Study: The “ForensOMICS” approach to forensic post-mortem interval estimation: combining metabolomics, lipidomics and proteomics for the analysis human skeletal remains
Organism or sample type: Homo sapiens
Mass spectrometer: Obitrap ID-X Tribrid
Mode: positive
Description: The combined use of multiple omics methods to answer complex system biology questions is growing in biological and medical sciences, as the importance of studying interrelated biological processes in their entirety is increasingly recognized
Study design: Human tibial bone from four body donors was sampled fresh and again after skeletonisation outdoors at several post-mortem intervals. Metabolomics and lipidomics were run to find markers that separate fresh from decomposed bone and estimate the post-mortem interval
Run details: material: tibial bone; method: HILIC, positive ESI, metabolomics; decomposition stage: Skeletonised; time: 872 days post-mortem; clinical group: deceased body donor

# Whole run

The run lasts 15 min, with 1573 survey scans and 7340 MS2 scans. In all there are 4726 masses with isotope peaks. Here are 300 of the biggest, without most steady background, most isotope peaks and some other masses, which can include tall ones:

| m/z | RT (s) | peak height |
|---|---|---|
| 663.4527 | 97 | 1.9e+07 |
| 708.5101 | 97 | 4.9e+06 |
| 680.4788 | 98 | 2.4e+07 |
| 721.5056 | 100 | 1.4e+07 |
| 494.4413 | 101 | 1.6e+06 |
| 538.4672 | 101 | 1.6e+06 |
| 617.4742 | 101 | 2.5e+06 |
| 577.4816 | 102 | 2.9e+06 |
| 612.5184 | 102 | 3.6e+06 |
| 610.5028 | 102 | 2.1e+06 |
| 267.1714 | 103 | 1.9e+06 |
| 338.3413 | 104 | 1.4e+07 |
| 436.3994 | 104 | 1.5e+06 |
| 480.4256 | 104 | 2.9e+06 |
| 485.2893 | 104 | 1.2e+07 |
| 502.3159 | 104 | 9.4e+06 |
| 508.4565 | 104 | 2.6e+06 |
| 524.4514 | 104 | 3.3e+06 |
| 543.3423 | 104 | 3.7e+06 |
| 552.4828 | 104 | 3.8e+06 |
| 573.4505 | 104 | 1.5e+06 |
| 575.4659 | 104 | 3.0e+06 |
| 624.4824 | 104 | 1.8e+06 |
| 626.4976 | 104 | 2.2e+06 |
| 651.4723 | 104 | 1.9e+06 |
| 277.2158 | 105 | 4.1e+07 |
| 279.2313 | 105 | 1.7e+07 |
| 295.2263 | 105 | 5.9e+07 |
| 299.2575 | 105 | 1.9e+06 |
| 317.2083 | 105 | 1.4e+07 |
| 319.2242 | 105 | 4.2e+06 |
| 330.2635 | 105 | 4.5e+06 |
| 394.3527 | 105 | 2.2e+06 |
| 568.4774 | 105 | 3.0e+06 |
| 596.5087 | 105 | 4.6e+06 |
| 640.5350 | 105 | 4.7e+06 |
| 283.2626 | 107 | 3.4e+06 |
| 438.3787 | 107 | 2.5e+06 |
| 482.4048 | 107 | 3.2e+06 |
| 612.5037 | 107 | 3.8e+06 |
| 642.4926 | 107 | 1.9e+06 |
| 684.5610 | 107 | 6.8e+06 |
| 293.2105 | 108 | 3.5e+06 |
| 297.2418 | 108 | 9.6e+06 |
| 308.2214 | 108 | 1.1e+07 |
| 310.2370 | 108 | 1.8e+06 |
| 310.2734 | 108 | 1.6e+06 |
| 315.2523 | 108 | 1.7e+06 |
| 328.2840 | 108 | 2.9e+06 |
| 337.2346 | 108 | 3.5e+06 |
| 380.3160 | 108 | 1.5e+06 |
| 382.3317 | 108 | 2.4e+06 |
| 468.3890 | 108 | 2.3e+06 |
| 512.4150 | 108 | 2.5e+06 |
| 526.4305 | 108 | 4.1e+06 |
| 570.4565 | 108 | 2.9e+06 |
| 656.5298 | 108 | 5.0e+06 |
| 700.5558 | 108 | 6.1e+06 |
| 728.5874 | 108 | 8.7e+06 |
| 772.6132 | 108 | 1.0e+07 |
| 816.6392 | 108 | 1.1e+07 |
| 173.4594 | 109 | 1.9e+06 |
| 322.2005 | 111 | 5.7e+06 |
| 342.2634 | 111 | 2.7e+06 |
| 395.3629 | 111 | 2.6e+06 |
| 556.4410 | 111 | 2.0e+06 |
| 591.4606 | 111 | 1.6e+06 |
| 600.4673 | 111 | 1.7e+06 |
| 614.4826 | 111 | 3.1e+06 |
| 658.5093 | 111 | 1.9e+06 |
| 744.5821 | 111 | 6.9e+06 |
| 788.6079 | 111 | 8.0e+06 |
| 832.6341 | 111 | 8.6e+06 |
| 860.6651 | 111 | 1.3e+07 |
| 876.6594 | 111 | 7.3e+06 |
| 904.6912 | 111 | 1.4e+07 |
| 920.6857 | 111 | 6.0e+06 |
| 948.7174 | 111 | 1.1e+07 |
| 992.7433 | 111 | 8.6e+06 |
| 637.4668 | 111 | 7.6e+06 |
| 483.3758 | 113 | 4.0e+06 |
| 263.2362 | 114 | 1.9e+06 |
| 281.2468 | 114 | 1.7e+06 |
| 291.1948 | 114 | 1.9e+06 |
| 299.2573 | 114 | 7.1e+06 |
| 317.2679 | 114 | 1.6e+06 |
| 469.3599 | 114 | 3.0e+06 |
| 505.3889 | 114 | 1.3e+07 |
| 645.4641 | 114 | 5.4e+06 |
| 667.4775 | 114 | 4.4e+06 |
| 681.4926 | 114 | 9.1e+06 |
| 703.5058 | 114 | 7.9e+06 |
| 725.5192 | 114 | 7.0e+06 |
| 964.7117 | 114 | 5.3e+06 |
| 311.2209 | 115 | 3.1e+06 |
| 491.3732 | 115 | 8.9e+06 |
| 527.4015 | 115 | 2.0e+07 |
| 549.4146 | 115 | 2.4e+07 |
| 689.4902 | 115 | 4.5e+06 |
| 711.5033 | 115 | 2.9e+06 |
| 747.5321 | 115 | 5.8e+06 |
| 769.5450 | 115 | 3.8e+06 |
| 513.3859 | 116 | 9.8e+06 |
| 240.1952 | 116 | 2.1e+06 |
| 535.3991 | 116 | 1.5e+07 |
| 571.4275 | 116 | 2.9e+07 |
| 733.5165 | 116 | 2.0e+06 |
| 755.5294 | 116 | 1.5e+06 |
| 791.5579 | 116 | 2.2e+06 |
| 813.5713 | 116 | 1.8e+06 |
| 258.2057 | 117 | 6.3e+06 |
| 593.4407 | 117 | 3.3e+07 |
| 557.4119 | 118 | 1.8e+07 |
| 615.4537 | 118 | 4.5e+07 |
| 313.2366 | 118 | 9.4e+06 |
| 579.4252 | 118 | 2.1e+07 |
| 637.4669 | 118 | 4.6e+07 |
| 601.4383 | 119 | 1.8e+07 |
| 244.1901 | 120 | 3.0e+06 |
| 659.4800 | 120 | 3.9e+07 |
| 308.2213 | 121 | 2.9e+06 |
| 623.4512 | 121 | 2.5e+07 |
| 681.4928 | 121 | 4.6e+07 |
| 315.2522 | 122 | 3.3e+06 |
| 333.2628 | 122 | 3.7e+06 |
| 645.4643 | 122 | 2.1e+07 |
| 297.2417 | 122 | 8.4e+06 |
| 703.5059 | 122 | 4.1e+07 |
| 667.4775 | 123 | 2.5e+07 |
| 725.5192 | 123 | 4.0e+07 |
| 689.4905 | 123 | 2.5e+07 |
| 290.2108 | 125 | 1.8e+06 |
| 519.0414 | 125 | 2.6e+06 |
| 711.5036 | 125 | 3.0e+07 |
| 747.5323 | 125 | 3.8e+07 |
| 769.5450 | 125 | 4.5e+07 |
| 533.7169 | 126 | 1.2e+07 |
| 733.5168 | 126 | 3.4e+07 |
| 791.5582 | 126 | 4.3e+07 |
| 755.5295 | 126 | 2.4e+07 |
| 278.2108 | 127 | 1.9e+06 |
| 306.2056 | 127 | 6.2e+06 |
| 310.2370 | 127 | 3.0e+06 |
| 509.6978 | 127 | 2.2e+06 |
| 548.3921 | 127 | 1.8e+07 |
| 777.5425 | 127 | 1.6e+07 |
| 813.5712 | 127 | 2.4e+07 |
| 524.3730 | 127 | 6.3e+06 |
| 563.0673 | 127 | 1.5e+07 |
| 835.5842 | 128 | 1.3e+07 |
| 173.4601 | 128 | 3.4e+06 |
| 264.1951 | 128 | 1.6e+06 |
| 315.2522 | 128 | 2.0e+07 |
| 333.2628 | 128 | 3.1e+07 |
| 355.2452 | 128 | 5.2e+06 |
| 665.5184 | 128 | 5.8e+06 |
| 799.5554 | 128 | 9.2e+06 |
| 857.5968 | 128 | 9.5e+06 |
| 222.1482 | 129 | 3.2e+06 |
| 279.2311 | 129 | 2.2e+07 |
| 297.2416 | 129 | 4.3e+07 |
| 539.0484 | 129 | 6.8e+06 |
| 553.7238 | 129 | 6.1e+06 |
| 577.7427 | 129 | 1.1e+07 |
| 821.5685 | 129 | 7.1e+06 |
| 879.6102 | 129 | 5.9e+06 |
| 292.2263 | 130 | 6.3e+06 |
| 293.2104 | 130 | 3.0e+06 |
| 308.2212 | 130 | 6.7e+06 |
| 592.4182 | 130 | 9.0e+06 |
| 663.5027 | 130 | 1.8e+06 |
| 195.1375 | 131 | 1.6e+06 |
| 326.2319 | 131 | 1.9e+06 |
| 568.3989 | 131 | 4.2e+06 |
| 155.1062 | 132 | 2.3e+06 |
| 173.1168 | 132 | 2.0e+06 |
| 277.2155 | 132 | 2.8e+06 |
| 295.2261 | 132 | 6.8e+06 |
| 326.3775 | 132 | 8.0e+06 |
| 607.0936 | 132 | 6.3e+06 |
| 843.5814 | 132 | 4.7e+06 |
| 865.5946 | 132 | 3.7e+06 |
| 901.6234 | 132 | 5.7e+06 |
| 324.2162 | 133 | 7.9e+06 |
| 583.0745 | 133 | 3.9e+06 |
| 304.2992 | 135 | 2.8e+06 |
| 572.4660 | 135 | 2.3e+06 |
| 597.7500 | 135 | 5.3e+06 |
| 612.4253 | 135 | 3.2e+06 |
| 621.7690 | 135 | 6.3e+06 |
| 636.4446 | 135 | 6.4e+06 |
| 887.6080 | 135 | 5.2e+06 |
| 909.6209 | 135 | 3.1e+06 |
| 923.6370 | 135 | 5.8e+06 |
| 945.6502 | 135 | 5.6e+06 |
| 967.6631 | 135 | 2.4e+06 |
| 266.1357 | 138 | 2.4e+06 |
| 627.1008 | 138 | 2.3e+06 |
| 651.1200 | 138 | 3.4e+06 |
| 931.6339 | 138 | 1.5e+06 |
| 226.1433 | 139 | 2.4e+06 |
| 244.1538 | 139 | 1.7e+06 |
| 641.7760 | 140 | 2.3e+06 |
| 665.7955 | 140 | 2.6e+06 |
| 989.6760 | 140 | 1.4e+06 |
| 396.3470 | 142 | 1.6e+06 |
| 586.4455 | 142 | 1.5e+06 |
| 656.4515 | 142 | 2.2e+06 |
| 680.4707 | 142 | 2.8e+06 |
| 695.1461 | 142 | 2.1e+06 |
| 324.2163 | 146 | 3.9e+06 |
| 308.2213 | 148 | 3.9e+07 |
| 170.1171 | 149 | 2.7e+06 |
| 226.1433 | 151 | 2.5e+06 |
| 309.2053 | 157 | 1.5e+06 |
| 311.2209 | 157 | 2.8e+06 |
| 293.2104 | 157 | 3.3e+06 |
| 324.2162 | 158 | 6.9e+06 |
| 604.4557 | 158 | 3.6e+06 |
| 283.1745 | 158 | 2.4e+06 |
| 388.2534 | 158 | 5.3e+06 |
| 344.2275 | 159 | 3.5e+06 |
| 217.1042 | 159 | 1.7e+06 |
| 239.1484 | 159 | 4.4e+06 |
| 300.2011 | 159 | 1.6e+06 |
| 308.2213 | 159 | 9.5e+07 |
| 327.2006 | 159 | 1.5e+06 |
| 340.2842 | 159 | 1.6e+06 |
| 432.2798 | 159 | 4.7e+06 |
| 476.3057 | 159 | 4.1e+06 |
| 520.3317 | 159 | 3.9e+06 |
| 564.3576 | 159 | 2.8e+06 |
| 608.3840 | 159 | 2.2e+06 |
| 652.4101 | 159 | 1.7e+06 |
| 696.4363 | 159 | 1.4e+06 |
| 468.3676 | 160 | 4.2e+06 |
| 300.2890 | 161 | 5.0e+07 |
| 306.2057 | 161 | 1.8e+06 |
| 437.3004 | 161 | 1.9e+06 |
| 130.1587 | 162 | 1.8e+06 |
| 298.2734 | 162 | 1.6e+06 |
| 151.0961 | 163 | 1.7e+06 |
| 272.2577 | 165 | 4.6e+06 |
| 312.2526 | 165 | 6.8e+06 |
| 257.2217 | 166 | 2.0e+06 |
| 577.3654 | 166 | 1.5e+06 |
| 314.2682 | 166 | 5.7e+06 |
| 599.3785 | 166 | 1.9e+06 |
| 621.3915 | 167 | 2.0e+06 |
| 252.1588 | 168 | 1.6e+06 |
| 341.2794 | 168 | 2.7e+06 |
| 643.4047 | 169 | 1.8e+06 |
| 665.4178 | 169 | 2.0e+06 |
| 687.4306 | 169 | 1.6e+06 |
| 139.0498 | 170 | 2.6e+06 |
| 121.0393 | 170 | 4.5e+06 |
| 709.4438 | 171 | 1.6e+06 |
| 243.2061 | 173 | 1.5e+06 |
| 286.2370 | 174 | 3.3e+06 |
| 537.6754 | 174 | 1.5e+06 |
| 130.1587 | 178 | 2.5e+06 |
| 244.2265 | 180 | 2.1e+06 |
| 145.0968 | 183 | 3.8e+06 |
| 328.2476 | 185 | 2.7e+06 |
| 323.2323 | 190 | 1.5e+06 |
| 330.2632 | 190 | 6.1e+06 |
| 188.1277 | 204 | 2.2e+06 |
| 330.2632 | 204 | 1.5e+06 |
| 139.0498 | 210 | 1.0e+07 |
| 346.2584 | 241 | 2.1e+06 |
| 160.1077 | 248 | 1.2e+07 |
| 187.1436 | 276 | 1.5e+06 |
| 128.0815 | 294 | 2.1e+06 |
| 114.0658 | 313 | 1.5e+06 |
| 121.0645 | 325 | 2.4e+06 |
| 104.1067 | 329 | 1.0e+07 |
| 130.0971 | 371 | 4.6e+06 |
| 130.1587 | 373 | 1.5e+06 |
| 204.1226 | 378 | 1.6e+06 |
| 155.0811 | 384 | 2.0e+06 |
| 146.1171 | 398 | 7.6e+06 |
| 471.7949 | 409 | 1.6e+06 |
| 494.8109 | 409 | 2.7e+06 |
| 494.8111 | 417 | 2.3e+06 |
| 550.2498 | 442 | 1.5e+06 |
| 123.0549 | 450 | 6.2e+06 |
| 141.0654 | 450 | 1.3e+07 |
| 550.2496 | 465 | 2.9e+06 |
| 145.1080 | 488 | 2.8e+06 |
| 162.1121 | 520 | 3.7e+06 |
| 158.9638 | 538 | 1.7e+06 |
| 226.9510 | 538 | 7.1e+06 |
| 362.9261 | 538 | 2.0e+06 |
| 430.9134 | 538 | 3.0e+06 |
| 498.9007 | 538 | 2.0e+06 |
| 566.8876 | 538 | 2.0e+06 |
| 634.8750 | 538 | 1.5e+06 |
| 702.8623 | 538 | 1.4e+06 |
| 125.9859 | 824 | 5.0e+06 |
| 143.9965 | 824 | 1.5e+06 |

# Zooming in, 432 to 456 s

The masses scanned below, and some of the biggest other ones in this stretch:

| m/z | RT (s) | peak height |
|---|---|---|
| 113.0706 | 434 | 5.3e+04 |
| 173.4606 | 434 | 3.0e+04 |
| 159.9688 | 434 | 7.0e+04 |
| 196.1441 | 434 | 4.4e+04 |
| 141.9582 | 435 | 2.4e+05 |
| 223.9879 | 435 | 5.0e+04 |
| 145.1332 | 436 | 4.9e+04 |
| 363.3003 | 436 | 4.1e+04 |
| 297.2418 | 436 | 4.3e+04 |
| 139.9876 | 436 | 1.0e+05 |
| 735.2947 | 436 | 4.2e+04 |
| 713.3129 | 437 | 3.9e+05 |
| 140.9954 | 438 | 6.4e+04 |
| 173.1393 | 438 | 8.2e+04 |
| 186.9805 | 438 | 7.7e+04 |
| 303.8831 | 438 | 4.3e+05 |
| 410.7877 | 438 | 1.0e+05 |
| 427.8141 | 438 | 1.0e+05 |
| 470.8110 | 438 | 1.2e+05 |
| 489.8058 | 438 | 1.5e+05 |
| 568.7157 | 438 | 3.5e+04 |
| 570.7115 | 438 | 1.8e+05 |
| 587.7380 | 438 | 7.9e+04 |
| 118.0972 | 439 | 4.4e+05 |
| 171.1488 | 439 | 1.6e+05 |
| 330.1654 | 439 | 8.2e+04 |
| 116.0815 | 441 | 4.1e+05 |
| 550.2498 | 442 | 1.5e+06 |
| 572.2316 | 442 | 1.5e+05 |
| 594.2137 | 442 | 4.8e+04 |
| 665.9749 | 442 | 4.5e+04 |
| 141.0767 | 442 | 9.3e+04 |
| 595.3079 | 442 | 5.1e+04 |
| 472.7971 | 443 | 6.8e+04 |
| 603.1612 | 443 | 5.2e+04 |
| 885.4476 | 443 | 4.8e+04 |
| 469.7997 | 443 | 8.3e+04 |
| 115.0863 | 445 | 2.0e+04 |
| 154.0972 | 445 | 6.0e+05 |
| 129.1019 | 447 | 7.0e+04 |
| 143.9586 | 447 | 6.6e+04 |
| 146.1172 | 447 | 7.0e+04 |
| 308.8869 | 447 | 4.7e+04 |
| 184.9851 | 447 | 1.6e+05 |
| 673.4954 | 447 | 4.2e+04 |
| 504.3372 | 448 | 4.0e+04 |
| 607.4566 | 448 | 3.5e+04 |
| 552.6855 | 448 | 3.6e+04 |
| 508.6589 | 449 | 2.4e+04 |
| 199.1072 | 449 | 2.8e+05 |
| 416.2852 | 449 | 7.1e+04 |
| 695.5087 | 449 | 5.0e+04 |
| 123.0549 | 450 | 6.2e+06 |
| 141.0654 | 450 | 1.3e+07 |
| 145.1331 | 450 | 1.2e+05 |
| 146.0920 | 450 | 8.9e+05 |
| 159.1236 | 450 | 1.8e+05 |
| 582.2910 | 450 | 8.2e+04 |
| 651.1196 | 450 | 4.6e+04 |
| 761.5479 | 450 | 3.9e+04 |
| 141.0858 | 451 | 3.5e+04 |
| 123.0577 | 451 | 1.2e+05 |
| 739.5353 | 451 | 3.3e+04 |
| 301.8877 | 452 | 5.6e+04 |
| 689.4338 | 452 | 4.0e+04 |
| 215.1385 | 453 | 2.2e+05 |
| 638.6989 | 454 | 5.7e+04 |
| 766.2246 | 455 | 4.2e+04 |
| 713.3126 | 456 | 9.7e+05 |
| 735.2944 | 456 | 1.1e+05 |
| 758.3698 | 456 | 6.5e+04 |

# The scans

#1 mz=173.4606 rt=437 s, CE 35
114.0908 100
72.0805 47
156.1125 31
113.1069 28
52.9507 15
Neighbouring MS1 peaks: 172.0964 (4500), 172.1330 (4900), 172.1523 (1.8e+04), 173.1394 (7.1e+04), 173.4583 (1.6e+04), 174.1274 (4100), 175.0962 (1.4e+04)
Not annotated. The spectrum may be mixed.

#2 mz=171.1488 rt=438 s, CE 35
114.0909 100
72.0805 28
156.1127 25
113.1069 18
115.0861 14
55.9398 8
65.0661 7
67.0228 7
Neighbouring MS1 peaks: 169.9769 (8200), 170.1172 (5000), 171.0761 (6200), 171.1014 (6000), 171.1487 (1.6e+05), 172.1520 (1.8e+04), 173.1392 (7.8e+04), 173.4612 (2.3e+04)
C9H19N2O+; most likely C9H18N2O as [M+H]+. No structure assigned.
Assigned peaks: 72.0805 C4H10N+; 113.1069 C6H13N2+; 114.0909 C6H12NO+; 115.0861 C5H11N2O+
Structure candidates for C9H18N2O [M+H]+, most likely first: N-[4-(prop-2-enylamino)butyl]acetamide, C=CCNCCCCNC(C)=O 0.09; N-[4-(prop-1-en-2-ylamino)butyl]acetamide, C=C(C)NCCCCNC(C)=O 0.05; something else 0.86

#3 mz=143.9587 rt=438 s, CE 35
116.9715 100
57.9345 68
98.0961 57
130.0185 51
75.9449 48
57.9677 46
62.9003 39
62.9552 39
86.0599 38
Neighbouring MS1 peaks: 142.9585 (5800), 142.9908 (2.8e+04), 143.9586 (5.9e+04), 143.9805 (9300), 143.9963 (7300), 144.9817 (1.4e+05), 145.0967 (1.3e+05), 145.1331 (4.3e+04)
Reads as inorganic or metal-containing ion.

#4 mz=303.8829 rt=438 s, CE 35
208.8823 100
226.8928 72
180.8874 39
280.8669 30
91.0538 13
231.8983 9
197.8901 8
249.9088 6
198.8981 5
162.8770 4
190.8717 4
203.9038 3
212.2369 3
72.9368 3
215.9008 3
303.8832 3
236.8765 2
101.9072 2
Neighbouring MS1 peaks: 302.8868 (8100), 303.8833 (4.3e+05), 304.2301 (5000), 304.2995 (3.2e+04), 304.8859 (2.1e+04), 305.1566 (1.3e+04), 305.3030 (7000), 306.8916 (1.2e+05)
Reads as inorganic or metal-containing ion.

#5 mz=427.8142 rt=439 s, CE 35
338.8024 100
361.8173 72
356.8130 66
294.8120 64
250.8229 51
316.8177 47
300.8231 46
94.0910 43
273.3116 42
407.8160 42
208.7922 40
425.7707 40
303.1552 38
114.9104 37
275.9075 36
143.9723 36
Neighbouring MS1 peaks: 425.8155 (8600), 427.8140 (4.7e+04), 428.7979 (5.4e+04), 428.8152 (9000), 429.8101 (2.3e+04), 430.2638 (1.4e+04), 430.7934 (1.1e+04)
Reads as inorganic or metal-containing ion.

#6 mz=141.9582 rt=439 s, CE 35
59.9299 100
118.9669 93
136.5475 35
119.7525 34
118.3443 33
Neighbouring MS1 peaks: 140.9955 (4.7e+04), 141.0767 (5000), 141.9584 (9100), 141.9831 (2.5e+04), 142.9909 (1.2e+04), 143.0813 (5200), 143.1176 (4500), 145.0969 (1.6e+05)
Reads as inorganic or metal-containing ion. This scan alone may not settle the call. The spectrum may be mixed.

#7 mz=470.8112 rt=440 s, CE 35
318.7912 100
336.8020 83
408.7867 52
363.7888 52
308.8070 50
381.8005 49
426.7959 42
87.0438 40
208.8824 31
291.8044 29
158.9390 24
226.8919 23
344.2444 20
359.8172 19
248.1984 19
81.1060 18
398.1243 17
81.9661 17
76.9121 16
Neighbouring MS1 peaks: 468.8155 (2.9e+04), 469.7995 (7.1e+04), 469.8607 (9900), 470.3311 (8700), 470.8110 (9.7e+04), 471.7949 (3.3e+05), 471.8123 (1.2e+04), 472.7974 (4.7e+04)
Reads as inorganic or metal-containing ion.

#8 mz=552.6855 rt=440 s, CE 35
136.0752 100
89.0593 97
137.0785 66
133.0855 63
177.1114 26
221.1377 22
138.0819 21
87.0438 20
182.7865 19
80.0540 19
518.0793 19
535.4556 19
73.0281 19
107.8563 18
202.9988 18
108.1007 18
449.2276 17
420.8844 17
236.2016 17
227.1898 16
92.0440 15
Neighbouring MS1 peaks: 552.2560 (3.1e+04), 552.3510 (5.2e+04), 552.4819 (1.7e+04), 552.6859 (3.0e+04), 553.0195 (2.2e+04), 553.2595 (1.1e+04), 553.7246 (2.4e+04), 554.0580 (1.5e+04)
Not annotated. The spectrum may be mixed.

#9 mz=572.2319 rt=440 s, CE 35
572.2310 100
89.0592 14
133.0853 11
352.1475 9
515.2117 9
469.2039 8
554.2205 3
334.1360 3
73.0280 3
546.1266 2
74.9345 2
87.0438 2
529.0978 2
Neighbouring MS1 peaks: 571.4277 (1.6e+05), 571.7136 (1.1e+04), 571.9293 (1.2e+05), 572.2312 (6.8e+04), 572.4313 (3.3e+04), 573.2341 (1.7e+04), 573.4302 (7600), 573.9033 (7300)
C25H35N5NaO9+; most likely C25H35N5O9 as [M+Na]+. No structure assigned. Class: Polypeptides. The spectrum may be mixed.
Assigned peaks: 73.0280 C3H5O2+; 87.0438 C4H7O2+; 89.0592 C4H9O2+; 133.0853 C6H13O3+; 334.1360 C14H21N3NaO5+; 469.2039 C22H30N4NaO6+; 515.2117 C25H31N4O8+; 554.2205 C25H33N5NaO8+; 572.2310 precursor

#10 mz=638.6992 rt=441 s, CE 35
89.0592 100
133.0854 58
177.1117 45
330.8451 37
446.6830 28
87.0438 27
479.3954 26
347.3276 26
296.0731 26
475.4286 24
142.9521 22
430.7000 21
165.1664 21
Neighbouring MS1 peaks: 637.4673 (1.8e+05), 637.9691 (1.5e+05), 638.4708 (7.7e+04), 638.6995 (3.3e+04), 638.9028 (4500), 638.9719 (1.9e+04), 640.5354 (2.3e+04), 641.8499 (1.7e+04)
No annotation. The spectrum may be mixed.

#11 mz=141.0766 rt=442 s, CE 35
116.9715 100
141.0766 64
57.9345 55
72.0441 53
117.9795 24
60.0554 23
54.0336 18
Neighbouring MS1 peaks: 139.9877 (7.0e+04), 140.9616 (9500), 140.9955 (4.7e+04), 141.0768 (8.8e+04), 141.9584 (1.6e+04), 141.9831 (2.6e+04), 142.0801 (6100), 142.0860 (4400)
Ion formula probably C5H9N4O+.

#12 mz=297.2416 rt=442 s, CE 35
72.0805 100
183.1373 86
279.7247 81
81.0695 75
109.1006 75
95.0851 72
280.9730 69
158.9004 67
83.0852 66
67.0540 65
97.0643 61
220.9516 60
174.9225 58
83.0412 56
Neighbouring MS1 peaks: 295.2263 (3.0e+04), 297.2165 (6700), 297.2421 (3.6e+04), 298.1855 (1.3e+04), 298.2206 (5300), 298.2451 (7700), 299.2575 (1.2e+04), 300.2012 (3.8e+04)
Ion formula probably C18H33O3+.
Assigned peaks: 67.0540 C5H7+; 81.0695 C6H9+; 83.0852 C6H11+; 95.0851 C7H11+; 97.0643 C6H9O+; 109.1006 C8H13+; 183.1373 C11H19O2+

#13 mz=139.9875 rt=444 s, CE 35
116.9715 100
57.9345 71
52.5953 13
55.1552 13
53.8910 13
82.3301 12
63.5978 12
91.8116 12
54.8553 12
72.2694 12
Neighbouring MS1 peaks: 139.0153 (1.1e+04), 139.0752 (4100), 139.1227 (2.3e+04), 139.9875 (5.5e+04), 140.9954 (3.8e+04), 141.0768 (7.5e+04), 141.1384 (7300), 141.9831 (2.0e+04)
Reads as inorganic or metal-containing ion. This scan alone may not settle the call.

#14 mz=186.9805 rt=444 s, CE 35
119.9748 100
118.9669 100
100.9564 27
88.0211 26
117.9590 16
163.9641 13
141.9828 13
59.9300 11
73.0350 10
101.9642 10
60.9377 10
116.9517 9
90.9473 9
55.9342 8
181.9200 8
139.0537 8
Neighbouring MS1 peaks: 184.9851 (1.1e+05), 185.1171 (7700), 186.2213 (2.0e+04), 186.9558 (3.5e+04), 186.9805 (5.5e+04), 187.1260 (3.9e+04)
Reads as inorganic or metal-containing ion. The spectrum may be mixed.

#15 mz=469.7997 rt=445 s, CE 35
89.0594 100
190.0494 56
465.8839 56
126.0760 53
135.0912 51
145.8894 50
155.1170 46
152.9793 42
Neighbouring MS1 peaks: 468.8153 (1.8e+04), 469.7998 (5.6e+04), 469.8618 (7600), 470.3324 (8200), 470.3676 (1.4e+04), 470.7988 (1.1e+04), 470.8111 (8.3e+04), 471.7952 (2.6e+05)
Reads as inorganic or metal-containing ion. This scan alone may not settle the call.

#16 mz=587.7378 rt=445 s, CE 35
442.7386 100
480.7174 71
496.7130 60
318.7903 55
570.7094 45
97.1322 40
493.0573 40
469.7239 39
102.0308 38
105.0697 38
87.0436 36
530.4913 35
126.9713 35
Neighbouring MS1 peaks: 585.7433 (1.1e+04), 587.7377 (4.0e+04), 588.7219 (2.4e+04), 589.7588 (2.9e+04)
Reads as inorganic or metal-containing ion. This scan alone may not settle the call.

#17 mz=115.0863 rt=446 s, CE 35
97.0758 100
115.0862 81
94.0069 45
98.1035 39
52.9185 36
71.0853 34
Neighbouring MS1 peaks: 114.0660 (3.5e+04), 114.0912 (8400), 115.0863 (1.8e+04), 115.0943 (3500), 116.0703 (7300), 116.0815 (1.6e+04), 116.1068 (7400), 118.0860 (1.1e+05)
C5H11N2O+; most likely C5H10N2O as [M+H]+. No structure assigned.

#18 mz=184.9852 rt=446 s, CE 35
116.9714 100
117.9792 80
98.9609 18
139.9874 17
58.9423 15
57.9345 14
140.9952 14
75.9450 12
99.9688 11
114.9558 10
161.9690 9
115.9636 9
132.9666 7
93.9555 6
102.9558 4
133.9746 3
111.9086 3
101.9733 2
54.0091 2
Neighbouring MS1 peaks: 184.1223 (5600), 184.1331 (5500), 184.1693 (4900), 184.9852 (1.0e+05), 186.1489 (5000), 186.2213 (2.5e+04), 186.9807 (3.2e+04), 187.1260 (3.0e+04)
Reads as inorganic or metal-containing ion.

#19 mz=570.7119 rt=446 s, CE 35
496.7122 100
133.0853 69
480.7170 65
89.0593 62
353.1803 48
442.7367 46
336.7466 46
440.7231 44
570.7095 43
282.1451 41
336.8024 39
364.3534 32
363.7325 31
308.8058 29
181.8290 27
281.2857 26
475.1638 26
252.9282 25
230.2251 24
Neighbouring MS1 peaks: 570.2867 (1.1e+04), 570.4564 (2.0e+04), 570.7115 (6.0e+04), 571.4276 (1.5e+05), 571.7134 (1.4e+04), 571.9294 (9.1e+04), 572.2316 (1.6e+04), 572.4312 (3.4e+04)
Reads as inorganic or metal-containing ion. This scan alone may not settle the call.

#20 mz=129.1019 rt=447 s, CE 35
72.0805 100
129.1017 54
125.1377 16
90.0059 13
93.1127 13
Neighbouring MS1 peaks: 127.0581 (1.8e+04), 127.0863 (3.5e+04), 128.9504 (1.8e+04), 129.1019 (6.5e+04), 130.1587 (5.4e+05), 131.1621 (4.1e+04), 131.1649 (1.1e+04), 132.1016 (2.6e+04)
C6H13N2O+; most likely C6H12N2O as [M+H]+. No structure assigned.
Assigned peaks: 72.0805 C4H10N+; 129.1017 precursor

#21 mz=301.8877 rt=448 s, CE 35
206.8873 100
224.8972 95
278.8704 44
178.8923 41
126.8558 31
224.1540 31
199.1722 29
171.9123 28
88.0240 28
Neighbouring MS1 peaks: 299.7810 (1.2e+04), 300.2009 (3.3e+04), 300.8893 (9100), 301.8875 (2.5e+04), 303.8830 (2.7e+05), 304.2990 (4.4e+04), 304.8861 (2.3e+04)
Reads as inorganic or metal-containing ion.

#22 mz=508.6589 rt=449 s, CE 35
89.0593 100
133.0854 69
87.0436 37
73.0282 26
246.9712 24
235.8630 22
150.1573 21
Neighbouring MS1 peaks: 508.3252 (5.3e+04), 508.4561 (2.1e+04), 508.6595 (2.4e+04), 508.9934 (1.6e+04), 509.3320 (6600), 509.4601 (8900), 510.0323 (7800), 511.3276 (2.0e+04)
Unknown. The spectrum may be mixed.

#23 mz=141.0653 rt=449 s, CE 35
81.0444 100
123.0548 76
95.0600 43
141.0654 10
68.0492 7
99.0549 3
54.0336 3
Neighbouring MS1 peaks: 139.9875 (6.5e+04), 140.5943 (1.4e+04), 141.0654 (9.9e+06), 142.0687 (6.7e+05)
Likely imidazole propionate, O=C(O)CCc1c[nH]cn1 (C6H8N2O2, [M+H]+). Class: Azoles.
Assigned peaks: 68.0492 C4H6N+; 81.0444 C4H5N2+ (piece *Cc1c[nH]cn1); 95.0600 C5H7N2+; 123.0548 C6H7N2O+; 141.0654 precursor
Structure candidates for C6H8N2O2 [M+H]+, most likely first: imidazole propionate, O=C(O)CCc1c[nH]cn1 0.70; something else 0.30

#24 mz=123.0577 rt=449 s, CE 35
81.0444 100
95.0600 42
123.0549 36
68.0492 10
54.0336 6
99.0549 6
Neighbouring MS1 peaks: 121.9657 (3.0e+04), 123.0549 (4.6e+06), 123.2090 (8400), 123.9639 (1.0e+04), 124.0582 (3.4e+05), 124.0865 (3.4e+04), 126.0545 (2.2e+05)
C6H7N2O+; most likely C6H6N2O as [M+H]+. No structure assigned.
Assigned peaks: 54.0336 C3H4N+; 68.0492 C4H6N+; 81.0444 C4H5N2+; 95.0600 C5H7N2+; 123.0549 precursor
Structure candidates for C6H6N2O [M+H]+, most likely first: 2-Acetylpyrazine, CC(=O)c1cnccn1 0.14; something else 0.86

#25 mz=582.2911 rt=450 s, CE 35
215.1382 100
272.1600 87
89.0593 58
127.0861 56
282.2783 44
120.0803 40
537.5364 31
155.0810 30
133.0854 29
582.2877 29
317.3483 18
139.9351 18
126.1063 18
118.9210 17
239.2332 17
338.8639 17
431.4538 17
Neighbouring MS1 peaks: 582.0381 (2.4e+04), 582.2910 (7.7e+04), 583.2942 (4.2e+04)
C30H40N5O7+; most likely C30H39N5O7 as [M+H]+. No structure assigned. Class: Polypeptides.
Assigned peaks: 120.0803 C8H10N+; 127.0861 C6H11N2O+; 155.0810 C7H11N2O2+; 215.1382 C10H19N2O3+; 272.1600 C12H22N3O4+; 582.2877 precursor

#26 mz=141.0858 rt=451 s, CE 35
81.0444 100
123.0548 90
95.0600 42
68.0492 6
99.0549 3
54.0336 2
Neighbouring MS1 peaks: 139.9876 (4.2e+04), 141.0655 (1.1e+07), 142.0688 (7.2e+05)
No annotation. The spectrum may be mixed.

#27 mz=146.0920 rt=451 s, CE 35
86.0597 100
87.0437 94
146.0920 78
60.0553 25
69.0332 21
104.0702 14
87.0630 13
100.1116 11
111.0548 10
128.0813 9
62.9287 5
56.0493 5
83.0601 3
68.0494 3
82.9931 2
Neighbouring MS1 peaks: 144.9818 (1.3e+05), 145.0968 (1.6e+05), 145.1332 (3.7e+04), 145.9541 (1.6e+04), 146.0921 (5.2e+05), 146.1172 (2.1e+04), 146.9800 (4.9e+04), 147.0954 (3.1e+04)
C5H12N3O2+; most likely C5H11N3O2 as [M+H]+. No structure assigned.
Assigned peaks: 56.0493 C3H6N+; 69.0332 C4H5O+; 86.0597 C4H8NO+; 87.0437 C4H7O2+; 104.0702 C4H10NO2+; 111.0548 C5H7N2O+; 128.0813 C5H10N3O+; 146.0920 precursor
Structure candidates for C5H11N3O2 [M+H]+, most likely first: 4-guanidinobutanoic acid, NC(N)=NCCCC(=O)O 0.40; 4-(hydrazinylmethylideneamino)butanoic acid, NN=CNCCCC(=O)O 0.09; something else 0.51

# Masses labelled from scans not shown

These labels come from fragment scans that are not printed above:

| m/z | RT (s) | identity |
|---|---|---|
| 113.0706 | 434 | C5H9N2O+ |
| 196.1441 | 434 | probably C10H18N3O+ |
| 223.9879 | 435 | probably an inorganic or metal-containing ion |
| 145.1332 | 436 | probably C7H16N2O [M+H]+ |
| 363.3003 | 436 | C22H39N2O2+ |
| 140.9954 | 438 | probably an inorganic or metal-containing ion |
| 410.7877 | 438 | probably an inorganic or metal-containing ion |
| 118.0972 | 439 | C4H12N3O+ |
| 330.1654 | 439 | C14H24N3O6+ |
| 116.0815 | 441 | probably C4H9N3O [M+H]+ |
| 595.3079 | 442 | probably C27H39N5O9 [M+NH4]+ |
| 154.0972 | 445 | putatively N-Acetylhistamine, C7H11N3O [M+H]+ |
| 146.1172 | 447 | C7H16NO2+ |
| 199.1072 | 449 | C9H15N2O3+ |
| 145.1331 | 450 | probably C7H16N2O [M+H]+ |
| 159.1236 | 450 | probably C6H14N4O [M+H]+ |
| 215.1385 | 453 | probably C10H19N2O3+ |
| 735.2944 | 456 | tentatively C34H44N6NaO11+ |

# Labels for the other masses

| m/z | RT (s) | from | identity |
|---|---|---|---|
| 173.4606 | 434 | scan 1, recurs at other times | unassigned (perhaps background, or a peak's tail) |
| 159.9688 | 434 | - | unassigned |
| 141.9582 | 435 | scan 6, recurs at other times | probably an inorganic or metal-containing ion (perhaps background, or a peak's tail) |
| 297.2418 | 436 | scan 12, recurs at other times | tentatively C18H33O3+ (perhaps background, or a peak's tail) |
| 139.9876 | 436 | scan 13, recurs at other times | probably an inorganic or metal-containing ion (perhaps background, or a peak's tail) |
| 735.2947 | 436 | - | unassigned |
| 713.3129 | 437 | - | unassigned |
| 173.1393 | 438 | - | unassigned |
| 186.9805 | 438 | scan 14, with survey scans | probably an isotope peak of 184.9851 |
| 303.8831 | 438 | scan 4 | probably an inorganic or metal-containing ion |
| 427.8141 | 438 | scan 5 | probably an inorganic or metal-containing ion |
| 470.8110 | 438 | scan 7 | probably an inorganic or metal-containing ion |
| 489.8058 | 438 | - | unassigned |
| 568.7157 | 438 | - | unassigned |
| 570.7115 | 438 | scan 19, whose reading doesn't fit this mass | unassigned |
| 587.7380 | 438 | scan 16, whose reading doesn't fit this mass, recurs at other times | unassigned (perhaps background, or a peak's tail) |
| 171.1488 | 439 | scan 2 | probably C9H18N2O [M+H]+ |
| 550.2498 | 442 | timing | probably [M+H]+ of the molecule that gives 572.2316 (C25H35N5O9) |
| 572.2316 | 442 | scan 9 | probably C25H35N5O9 [M+Na]+ (the spectrum may be mixed) |
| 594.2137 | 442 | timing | probably [M+2Na-H]+ of the molecule that gives 572.2316 (C25H35N5O9) |
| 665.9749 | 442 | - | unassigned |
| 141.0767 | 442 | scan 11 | tentatively C5H9N4O+ |
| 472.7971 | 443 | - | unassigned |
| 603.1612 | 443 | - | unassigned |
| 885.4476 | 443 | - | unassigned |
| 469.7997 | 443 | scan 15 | probably an inorganic or metal-containing ion |
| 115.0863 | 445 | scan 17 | probably C5H10N2O [M+H]+ |
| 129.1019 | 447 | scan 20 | probably C6H12N2O [M+H]+ |
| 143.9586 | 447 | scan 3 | probably an inorganic or metal-containing ion |
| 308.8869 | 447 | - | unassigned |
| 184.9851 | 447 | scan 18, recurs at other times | probably an inorganic or metal-containing ion (perhaps background, or a peak's tail) |
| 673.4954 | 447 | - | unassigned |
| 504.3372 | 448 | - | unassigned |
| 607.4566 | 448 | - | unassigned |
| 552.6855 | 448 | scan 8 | unassigned |
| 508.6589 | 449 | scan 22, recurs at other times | unassigned (perhaps background, or a peak's tail) |
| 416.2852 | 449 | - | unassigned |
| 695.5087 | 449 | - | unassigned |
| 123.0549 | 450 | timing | probably [M+H-H2O]+ of the molecule that gives 141.0654 (likely imidazole propionate) |
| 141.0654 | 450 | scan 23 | likely imidazole propionate, C6H8N2O2 [M+H]+ |
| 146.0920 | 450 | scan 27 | probably C5H11N3O2 [M+H]+ |
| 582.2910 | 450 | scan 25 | probably C30H39N5O7 [M+H]+ |
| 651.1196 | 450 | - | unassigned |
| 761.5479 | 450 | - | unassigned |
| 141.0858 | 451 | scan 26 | unassigned |
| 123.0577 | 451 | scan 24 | probably C6H6N2O [M+H]+ |
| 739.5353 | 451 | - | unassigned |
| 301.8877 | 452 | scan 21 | probably an inorganic or metal-containing ion |
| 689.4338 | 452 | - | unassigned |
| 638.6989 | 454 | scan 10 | unassigned |
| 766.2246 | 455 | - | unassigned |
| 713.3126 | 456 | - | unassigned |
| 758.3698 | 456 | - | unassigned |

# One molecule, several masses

- At 442 s, 3 masses probably come from one molecule, C25H35N5O9: 572.2316 [M+Na]+, 550.2498 [M+H]+ and 594.2137 [M+2Na-H]+.
- At 450 s, 2 masses probably come from one molecule, likely imidazole propionate (C6H8N2O2): 141.0654 [M+H]+ and 123.0549 [M+H-H2O]+.